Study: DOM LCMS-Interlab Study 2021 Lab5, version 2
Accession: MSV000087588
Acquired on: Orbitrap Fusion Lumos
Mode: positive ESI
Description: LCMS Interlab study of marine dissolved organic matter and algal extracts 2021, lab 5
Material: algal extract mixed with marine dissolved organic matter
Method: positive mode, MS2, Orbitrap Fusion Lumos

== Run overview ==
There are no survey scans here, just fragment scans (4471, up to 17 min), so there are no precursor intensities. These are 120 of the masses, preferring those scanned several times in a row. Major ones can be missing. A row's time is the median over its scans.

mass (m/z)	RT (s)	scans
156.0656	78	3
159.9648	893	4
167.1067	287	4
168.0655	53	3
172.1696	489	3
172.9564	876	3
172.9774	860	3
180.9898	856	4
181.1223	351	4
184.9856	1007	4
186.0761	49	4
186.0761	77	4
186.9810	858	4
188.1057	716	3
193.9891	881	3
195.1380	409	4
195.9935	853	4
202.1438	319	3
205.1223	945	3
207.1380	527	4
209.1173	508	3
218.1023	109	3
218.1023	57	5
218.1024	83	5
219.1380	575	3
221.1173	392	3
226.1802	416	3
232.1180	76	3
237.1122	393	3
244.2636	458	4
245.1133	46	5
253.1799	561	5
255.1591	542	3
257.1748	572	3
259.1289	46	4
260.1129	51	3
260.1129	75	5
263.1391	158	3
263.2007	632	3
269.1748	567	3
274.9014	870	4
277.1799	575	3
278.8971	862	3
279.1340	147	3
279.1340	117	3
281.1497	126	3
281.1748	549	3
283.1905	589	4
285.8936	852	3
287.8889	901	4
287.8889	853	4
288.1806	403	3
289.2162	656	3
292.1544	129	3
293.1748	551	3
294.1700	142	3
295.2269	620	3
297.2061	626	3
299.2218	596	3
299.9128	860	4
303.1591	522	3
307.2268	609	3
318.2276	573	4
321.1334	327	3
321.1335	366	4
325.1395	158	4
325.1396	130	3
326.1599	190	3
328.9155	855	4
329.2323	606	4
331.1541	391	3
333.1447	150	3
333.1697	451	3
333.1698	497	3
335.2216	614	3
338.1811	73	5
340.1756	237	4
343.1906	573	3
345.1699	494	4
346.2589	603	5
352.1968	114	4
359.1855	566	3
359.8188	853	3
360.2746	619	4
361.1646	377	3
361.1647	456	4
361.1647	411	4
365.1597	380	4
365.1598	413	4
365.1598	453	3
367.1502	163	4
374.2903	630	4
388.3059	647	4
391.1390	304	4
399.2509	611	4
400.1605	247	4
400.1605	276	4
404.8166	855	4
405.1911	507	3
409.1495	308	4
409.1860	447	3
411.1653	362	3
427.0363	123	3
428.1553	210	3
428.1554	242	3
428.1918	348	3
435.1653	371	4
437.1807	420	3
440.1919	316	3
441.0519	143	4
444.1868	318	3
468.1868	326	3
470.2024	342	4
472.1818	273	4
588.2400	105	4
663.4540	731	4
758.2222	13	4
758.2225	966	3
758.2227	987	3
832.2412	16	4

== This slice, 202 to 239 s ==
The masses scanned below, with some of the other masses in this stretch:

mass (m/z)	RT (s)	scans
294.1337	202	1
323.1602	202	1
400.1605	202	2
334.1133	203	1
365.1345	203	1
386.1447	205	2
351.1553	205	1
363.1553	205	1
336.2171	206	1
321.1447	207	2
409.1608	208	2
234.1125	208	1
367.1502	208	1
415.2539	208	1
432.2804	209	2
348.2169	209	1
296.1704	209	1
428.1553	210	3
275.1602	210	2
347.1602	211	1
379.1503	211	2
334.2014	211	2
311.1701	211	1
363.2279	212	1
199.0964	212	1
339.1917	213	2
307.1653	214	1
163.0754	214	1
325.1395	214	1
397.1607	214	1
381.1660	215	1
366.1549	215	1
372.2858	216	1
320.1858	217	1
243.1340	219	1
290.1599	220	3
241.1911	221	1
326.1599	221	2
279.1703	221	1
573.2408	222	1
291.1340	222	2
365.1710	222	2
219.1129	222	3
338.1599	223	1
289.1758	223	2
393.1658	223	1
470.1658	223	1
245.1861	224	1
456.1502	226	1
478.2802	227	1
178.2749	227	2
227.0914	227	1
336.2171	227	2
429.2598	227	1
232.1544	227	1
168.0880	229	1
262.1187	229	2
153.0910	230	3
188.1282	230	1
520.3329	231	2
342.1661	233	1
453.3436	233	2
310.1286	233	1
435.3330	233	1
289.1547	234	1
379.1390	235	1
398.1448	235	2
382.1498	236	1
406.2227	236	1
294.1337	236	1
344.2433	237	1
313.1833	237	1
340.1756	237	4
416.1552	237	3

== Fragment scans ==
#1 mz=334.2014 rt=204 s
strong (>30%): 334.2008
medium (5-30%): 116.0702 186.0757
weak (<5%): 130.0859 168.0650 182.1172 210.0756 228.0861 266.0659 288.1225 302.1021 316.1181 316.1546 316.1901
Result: Likely formula C19H27NO4 ([M+H]+, ion C19H28NO4+).
Fragment ions:
- 116.0702 C5H10NO2+
- 130.0859 C6H12NO2+
- 168.0650 C8H10NO3+
- 182.1172 C10H16NO2+
- 186.0757 C8H12NO4+
- 210.0756 C10H12NO4+
- 316.1901 C19H26NO3+ loss of H2O
- 334.2008 precursor

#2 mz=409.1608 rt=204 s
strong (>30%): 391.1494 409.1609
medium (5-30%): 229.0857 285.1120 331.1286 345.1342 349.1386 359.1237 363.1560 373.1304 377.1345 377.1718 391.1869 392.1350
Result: Likely formula C19H24N2O8 ([M+H]+, ion C19H25N2O8+).
Fragment ions:
- 229.0857 C14H13O3+
- 285.1120 C17H17O4+
- 331.1286 C17H19N2O5+ loss of C2H6O3
- 349.1386 C17H21N2O6+ loss of C2H4O2
- 359.1237 C18H19N2O6+
- 377.1345 C18H21N2O7+ loss of CH4O
- 391.1494 C19H23N2O7+ loss of H2O
- 409.1609 precursor

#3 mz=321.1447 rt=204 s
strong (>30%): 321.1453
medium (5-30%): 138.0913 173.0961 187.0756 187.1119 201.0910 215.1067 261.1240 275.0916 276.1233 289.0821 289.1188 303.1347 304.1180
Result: Best ion formula, uncertain: C16H21N2O5+.
Structure candidates for C16H22N2O6 [M+H-H2O]+, most likely first:
- Pyriferine b, C=C1CCC(OC)C(=O)C1=C(O)C1(C)NC(=O)CCC(N)C(=O)O1 (0.26)
- none of these (0.74)
Fragment ions:
- 138.0913 C8H12NO+
- 173.0961 C12H13O+
- 187.0756 C12H11O2+
- 187.1119 C13H15O+
- 201.0910 C13H13O2+
- 215.1067 C14H15O2+
- 275.0916 C15H15O5+ loss of CH6N2
- 276.1233 C15H18NO4+ loss of CH3NO
- 289.1188 C15H17N2O4+ loss of CH4O
- 304.1180 C16H18NO5+ loss of NH3
- 321.1453 precursor

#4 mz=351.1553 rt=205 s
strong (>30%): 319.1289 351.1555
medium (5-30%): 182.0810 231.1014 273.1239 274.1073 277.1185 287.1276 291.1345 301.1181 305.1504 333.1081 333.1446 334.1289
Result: Best ion formula, uncertain: C17H23N2O6+.
Fragment ions:
- 182.0810 C9H12NO3+
- 231.1014 C14H15O3+
- 273.1239 C15H17N2O3+ loss of C2H6O3
- 274.1073 C15H16NO4+ loss of C2H7NO2
- 277.1185 C14H17N2O4+ loss of C3H6O2
- 291.1345 C15H19N2O4+ loss of C2H4O2
- 301.1181 C16H17N2O4+
- 319.1289 C16H19N2O5+ loss of CH4O
- 333.1446 C17H21N2O5+ loss of H2O
- 334.1289 C17H20NO6+ loss of NH3
- 351.1555 precursor

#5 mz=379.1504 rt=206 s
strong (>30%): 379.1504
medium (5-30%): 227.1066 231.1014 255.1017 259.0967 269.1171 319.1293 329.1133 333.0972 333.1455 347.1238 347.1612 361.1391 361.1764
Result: Best ion formula, uncertain: C18H23N2O7+.
Fragment ions:
- 227.1066 C15H15O2+
- 231.1014 C14H15O3+
- 255.1017 C16H15O3+
- 259.0967 C15H15O4+
- 269.1171 C17H17O3+
- 319.1293 C16H19N2O5+ loss of C2H4O2
- 329.1133 C17H17N2O5+
- 333.0972 C17H17O7+ loss of CH6N2
- 347.1238 C17H19N2O6+ loss of CH4O
- 361.1391 C18H21N2O6+ loss of H2O
- 379.1504 precursor

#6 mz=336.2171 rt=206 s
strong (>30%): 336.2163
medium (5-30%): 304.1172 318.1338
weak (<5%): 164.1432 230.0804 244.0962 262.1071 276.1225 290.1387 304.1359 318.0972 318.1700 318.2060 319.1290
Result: Best ion formula, uncertain: C19H30NO4+.

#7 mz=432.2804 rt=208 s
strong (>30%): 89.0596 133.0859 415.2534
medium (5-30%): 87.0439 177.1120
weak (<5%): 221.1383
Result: Likely Nonaethylene glycol, OCCOCCOCCOCCOCCOCCOCCOCCOCCO (C18H38O10, [M+NH4]+). Likely class: Organooxygen compounds.
Structure candidates for C18H38O10 [M+NH4]+, most likely first:
- Nonaethylene glycol, OCCOCCOCCOCCOCCOCCOCCOCCOCCO (0.88)
- none of these (0.12)
Fragment ions:
- 87.0439 C4H7O2+
- 89.0596 C4H9O2+
- 133.0859 C6H13O3+
- 177.1120 C8H17O4+
- 221.1383 C10H21O5+
- 415.2534 C18H39O10+ loss of NH3

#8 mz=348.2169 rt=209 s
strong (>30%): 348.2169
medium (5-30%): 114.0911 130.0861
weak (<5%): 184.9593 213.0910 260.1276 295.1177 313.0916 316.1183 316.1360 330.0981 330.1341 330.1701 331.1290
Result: Best ion formula, uncertain: C20H30NO4+.
Fragment ions:
- 114.0911 C6H12NO+
- 130.0861 C6H12NO2+
- 260.1276 C15H18NO3+ loss of C5H12O
- 348.2169 precursor

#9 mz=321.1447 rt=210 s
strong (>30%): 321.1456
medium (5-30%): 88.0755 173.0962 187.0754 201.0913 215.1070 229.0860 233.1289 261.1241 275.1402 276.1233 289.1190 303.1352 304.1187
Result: The ion is C16H21N2O5+.
Fragment ions:
- 88.0755 C4H10NO+
- 173.0962 C12H13O+
- 187.0754 C12H11O2+
- 201.0913 C13H13O2+
- 215.1070 C14H15O2+
- 229.0860 C14H13O3+ loss of C2H8N2O2
- 233.1289 C13H17N2O2+ loss of C3H4O3
- 276.1233 C15H18NO4+ loss of CH3NO
- 321.1456 precursor

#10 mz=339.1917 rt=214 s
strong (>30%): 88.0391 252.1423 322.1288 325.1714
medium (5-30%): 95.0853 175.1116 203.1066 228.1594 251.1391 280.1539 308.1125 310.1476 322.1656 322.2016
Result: Best ion formula, uncertain: C17H27N2O5+. A better scan would help confirm this.
Fragment ions:
- 88.0391 C3H6NO2+
- 95.0853 C7H11+
- 175.1116 C12H15O+
- 203.1066 C13H15O2+
- 228.1594 C12H22NO3+
- 251.1391 C13H19N2O3+ loss of C4H8O2
- 280.1539 C15H22NO4+ loss of C2H5NO

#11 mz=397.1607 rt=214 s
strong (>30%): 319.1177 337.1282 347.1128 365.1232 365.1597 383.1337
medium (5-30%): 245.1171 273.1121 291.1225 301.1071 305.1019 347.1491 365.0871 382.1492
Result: Best ion formula, uncertain: C18H25N2O8+. Another ion of the same compound would help confirm this.

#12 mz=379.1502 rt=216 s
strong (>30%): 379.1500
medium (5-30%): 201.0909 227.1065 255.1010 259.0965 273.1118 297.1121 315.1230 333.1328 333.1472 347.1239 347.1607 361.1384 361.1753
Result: Best ion formula, uncertain: C18H23N2O7+. A better scan would help confirm this.
Fragment ions:
- 201.0909 C13H13O2+
- 227.1065 C15H15O2+
- 255.1010 C16H15O3+
- 259.0965 C15H15O4+
- 273.1118 C16H17O4+
- 347.1239 C17H19N2O6+ loss of CH4O
- 361.1384 C18H21N2O6+ loss of H2O
- 379.1500 precursor

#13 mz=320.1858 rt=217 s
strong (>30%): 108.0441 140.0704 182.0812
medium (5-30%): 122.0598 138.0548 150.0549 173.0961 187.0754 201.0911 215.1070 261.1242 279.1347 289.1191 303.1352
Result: Likely formula C18H25NO4 ([M+H]+, ion C18H26NO4+).
Fragment ions:
- 108.0441 C6H6NO+
- 122.0598 C7H8NO+
- 138.0548 C7H8NO2+
- 140.0704 C7H10NO2+
- 150.0549 C8H8NO2+
- 173.0961 C12H13O+
- 182.0812 C9H12NO3+
- 187.0754 C12H11O2+
- 201.0911 C13H13O2+
- 215.1070 C14H15O2+

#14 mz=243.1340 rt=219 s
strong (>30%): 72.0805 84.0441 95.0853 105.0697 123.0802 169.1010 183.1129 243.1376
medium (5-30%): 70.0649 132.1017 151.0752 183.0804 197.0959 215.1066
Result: Mass differences fit C2H4O2 to 183.1129. Candidate ion formulas, none certain: C11H19N2O4+, score 0.81. If right, neutral C11H18N2O4, [M+H]+. Assuming C11H19N2O4+: fragment formulas: 183.1129 C9H15N2O2+, 151.0752 C9H11O2+, 132.1017 C6H14NO2+, 123.0802 C8H11O+, 105.0697 C8H9+, 95.0853 C7H11+, 84.0441 C4H6NO+, 72.0805 C4H10N+, 70.0649 C4H8N+.

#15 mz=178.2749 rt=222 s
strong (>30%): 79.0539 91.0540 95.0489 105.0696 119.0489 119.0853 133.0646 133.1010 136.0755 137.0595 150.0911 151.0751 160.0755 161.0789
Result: Unassigned.

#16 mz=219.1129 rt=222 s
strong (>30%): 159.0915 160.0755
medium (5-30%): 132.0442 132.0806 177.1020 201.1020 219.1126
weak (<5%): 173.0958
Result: [M+H]+ of C12H14N2O2; a weak lead is N-Acetylserotonin, CC(=O)NCCc1c[nH]c2ccc(O)cc12 or something close to it. Likely class: Indoles and derivatives.
Structure candidates for C12H14N2O2 [M+H]+, most likely first:
- N-Acetylserotonin, CC(=O)NCCc1c[nH]c2ccc(O)cc12 (0.05)
- N-[2-(2-oxo-1,3-dihydroindol-3-yl)ethyl]acetamide, CC(=O)NCCC1C(=O)Nc2ccccc21 (0.05)
- 1-acetyl-1,2,3,3a,8,8ahexahydropyrrolo[2,3-b]indol-3a-ol, CC(=O)N1CCC2(O)c3ccccc3NC12 (0.04)
- none of these (0.86)
Fragment ions:
- 132.0442 C8H6NO+ loss of C4H9NO
- 132.0806 C9H10N+ loss of C3H5NO2
- 159.0915 C10H11N2+ loss of C2H4O2
- 160.0755 C10H10NO+ loss of C2H5NO
- 177.1020 C10H13N2O+ loss of C2H2O
- 201.1020 C12H13N2O+ loss of H2O
- 219.1126 precursor

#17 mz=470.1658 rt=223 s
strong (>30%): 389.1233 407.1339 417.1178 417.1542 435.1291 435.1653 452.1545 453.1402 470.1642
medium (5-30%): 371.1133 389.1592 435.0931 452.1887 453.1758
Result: Best ion formula, uncertain: C21H28NO11+.
Fragment ions:
- 389.1233 C20H21O8+
- 407.1339 C20H23O9+ loss of CH5NO2
- 417.1178 C21H21O9+ loss of 2 H2O + NH3
- 435.1291 C21H23O10+ loss of H2O + NH3
- 452.1545 C21H26NO10+ loss of H2O
- 470.1642 precursor

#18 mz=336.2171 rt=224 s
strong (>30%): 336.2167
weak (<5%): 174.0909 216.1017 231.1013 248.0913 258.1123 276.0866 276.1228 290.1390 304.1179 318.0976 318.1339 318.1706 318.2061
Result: Likely formula C19H29NO4 ([M+H]+, ion C19H30NO4+).

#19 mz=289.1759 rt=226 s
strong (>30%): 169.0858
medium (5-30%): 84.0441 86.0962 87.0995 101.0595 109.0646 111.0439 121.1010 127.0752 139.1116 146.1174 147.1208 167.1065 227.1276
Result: Best ion formula, uncertain: C13H25N2O5+.
Fragment ions:
- 84.0441 C4H6NO+
- 86.0962 C5H12N+
- 101.0595 C5H9O2+
- 109.0646 C7H9O+
- 111.0439 C6H7O2+
- 121.1010 C9H13+
- 127.0752 C7H11O2+
- 139.1116 C9H15O+
- 146.1174 C7H16NO2+
- 167.1065 C10H15O2+
- 169.0858 C9H13O3+
- 227.1276 C12H19O4+ loss of CH6N2O

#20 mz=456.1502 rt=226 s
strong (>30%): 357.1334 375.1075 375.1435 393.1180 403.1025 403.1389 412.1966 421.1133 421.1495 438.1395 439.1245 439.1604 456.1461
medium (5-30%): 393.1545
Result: Best ion formula, uncertain: C20H26NO11+.

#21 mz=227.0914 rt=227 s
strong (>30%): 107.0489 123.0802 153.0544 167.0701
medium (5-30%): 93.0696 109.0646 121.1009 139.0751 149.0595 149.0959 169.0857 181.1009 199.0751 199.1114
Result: Likely formula C11H14O5 ([M+H]+, ion C11H15O5+).
Fragment ions:
- 93.0696 C7H9+
- 107.0489 C7H7O+
- 109.0646 C7H9O+
- 121.1009 C9H13+
- 123.0802 C8H11O+
- 139.0751 C8H11O2+ loss of C3H4O3
- 149.0595 C9H9O2+ loss of C2H6O3
- 149.0959 C10H13O+ loss of CH2O4
- 153.0544 C8H9O3+ loss of C3H6O2
- 167.0701 C9H11O3+ loss of C2H4O2
- 169.0857 C9H13O3+ loss of C2H2O2

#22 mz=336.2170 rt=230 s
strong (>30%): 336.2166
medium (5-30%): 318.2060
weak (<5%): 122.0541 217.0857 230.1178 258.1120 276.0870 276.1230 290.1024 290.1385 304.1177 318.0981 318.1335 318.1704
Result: Best ion formula, uncertain: C19H30NO4+.

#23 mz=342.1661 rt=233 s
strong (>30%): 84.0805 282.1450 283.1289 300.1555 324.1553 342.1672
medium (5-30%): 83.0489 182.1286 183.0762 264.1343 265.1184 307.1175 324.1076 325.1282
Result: Likely formula C15H23N3O6 ([M+H]+, ion C15H24N3O6+).
Fragment ions:
- 83.0489 C5H7O+
- 84.0805 C5H10N+
- 182.1286 C9H16N3O+
- 183.0762 C8H11N2O3+
- 264.1343 C13H18N3O3+ loss of C2H6O3
- 265.1184 C13H17N2O4+ loss of C2H7NO2
- 282.1450 C13H20N3O4+ loss of C2H4O2
- 283.1289 C13H19N2O5+ loss of C2H5NO
- 300.1555 C13H22N3O5+ loss of C2H2O
- 324.1553 C15H22N3O5+ loss of H2O
- 342.1672 precursor

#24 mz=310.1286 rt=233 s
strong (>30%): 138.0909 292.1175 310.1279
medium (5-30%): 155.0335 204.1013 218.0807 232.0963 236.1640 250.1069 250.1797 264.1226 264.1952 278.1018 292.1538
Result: The ion is C15H20NO6+.
Fragment ions:
- 138.0909 C8H12NO+
- 155.0335 C7H7O4+
- 204.1013 C12H14NO2+
- 218.0807 C12H12NO3+ loss of C3H8O3
- 232.0963 C13H14NO3+ loss of C2H6O3
- 250.1069 C13H16NO4+ loss of C2H4O2
- 264.1226 C14H18NO4+ loss of CH2O2
- 278.1018 C14H16NO5+ loss of CH4O
- 292.1175 C15H18NO5+ loss of H2O
- 310.1279 precursor

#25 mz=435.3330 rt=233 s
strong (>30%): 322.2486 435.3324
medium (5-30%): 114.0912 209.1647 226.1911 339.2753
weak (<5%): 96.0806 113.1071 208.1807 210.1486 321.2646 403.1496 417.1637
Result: Best ion formula, uncertain: C24H43N4O3+.
Fragment ions:
- 96.0806 C6H10N+
- 113.1071 C6H13N2+
- 114.0912 C6H12NO+
- 208.1807 C12H22N3+
- 209.1647 C12H21N2O+
- 210.1486 C12H20NO2+
- 226.1911 C12H24N3O+
- 321.2646 C18H33N4O+
- 322.2486 C18H32N3O2+
- 339.2753 C18H35N4O2+ loss of C6H8O
- 435.3324 precursor

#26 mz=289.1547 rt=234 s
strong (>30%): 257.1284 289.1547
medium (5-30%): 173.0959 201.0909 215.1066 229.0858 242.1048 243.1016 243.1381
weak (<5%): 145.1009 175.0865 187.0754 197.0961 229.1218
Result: Likely formula C16H20N2O3 ([M+H]+, ion C16H21N2O3+).
Structure candidates for C16H20N2O3 [M+H]+, most likely first:
- COC(=O)c1ccc(C)cc1C1=NC(C)(C(C)C)C(=O)N1 (0.06)
- Imazamethabenz methyl (meta), COC(=O)c1cc(C)ccc1C1=NC(C)(C(C)C)C(=O)N1 (0.04)
- none of these (0.90)
Fragment ions:
- 145.1009 C11H13+
- 173.0959 C12H13O+
- 175.0865 C10H11N2O+
- 187.0754 C12H11O2+
- 197.0961 C14H13O+ loss of C2H8N2O2
- 201.0909 C13H13O2+ loss of C3H8N2O
- 215.1066 C14H15O2+ loss of C2H6N2O
- 229.0858 C14H13O3+ loss of C2H8N2
- 229.1218 C15H17O2+ loss of CH4N2O
- 242.1048 C14H14N2O2+•
- 243.1016 C15H15O3+ loss of CH6N2
- 257.1284 C15H17N2O2+ loss of CH4O
- 289.1547 precursor

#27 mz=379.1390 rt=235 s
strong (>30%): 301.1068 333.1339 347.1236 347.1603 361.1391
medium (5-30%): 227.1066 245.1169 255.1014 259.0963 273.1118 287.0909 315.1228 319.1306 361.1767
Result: Best ion formula, uncertain: C19H23O8+.
Fragment ions:
- 227.1066 C15H15O2+
- 245.1169 C15H17O3+
- 255.1014 C16H15O3+
- 259.0963 C15H15O4+
- 273.1118 C16H17O4+
- 287.0909 C16H15O5+ loss of C3H8O3
- 301.1068 C17H17O5+ loss of C2H6O3
- 315.1228 C18H19O5+ loss of CH2O2 + H2O

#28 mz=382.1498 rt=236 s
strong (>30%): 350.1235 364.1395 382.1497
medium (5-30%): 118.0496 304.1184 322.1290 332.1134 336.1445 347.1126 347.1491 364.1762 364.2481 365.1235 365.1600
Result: The ion is C18H24NO8+.
Fragment ions:
- 118.0496 C4H8NO3+
- 304.1184 C16H18NO5+ loss of C2H6O3
- 336.1445 C17H22NO6+ loss of CH2O2
- 347.1126 C18H19O7+ loss of H2O + NH3
- 350.1235 C17H20NO7+ loss of CH4O
- 364.1395 C18H22NO7+ loss of H2O
- 365.1235 C18H21O8+ loss of NH3
- 382.1497 precursor

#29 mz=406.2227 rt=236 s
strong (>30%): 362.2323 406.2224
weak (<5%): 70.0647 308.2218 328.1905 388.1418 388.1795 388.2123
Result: Likely formula C22H31NO6 ([M+H]+, ion C22H32NO6+).
Fragment ions:
- 70.0647 C4H8N+
- 308.2218 C18H30NO3+ loss of C4H2O3
- 328.1905 C20H26NO3+ loss of C2H6O3
- 362.2323 C21H32NO4+ loss of CO2
- 388.2123 C22H30NO5+ loss of H2O
- 406.2224 precursor

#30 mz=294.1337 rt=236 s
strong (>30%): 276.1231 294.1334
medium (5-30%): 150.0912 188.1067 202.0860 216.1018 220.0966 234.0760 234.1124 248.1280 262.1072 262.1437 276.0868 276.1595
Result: The ion is C15H20NO5+.
Fragment ions:
- 150.0912 C9H12NO+
- 188.1067 C12H14NO+
- 202.0860 C12H12NO2+ loss of C3H8O3
- 216.1018 C13H14NO2+ loss of C2H6O3
- 220.0966 C12H14NO3+ loss of C3H6O2
- 234.0760 C12H12NO4+ loss of C3H8O
- 234.1124 C13H16NO3+ loss of C2H4O2
- 248.1280 C14H18NO3+ loss of CH2O2
- 262.1072 C14H16NO4+ loss of CH4O
- 276.1231 C15H18NO4+ loss of H2O
- 294.1334 precursor

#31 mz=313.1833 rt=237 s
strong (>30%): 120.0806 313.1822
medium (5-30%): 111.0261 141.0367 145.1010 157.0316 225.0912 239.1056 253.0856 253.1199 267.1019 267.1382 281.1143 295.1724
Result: Mass differences fit H2O to 295.1724.

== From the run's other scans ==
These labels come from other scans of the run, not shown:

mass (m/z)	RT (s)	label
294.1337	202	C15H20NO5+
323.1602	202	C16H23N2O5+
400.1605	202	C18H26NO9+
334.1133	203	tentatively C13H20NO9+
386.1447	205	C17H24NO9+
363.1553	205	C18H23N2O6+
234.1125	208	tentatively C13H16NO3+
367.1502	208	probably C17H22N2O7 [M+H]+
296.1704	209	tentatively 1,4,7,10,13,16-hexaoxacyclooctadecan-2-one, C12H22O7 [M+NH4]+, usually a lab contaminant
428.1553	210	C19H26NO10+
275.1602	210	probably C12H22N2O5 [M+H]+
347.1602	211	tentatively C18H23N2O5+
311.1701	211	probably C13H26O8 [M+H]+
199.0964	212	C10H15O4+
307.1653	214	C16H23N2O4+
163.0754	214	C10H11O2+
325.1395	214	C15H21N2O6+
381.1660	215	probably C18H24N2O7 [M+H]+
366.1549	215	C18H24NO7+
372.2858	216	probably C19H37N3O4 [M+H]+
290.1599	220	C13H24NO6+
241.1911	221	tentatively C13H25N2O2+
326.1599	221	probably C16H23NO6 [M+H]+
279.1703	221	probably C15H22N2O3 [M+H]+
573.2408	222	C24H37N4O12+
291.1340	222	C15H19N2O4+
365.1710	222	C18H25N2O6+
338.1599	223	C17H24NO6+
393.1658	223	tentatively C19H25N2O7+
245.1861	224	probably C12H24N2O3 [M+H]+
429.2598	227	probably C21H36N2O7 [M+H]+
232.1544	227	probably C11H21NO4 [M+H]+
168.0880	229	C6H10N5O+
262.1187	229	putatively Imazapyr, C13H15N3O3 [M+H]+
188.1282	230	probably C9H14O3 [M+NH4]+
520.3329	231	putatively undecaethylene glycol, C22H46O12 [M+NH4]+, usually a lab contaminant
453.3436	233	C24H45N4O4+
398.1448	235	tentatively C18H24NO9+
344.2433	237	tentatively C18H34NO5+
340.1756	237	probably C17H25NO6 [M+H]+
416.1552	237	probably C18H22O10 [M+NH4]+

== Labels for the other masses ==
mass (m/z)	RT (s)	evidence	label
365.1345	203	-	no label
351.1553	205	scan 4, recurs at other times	tentatively C17H23N2O6+ (perhaps background, or a peak's tail)
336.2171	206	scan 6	tentatively C19H30NO4+
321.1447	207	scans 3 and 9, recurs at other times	tentatively C16H21N2O5+ (perhaps background, or a peak's tail)
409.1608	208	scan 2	probably C19H24N2O8 [M+H]+
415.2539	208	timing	probably [M+H]+ of the molecule that gives 432.2804 (likely Nonaethylene glycol), usually a lab contaminant
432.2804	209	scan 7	likely Nonaethylene glycol, C18H38O10 [M+NH4]+, usually a lab contaminant
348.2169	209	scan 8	tentatively C20H30NO4+
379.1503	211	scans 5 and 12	tentatively C18H23N2O7+
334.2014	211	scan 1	probably C19H27NO4 [M+H]+
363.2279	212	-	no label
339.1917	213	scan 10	tentatively C17H27N2O5+
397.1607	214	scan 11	tentatively C18H25N2O8+
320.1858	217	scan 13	probably C18H25NO4 [M+H]+
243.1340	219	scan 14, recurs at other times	no label (perhaps background, or a peak's tail)
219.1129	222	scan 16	tentatively N-Acetylserotonin or an isomer, C12H14N2O2 [M+H]+
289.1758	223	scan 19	tentatively C13H25N2O5+
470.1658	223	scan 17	tentatively C21H28NO11+
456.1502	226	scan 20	tentatively C20H26NO11+
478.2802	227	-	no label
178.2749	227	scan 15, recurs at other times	no label (perhaps background, or a peak's tail)
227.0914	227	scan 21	probably C11H14O5 [M+H]+
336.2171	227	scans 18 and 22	probably C19H29NO4 [M+H]+
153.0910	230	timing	probably [M+H-H2O]+ of the molecule that gives 188.1282 (C9H14O3)
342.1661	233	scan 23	probably C15H23N3O6 [M+H]+
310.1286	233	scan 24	C15H20NO6+
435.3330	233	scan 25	tentatively C24H43N4O3+
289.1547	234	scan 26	probably C16H20N2O3 [M+H]+
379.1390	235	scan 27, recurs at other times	tentatively C19H23O8+ (perhaps background, or a peak's tail)
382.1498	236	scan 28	C18H24NO8+
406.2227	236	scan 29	probably C22H31NO6 [M+H]+
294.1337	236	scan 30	C15H20NO5+
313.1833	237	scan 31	no label

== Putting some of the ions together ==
- At 209 s, 2 masses probably come from one molecule, likely Nonaethylene glycol (C18H38O10), usually a lab contaminant: 432.2804 [M+NH4]+ and 415.2539 [M+H]+.
- At 230 s, 2 masses probably come from one molecule, C9H14O3: 188.1282 [M+NH4]+ and 153.0910 [M+H-H2O]+.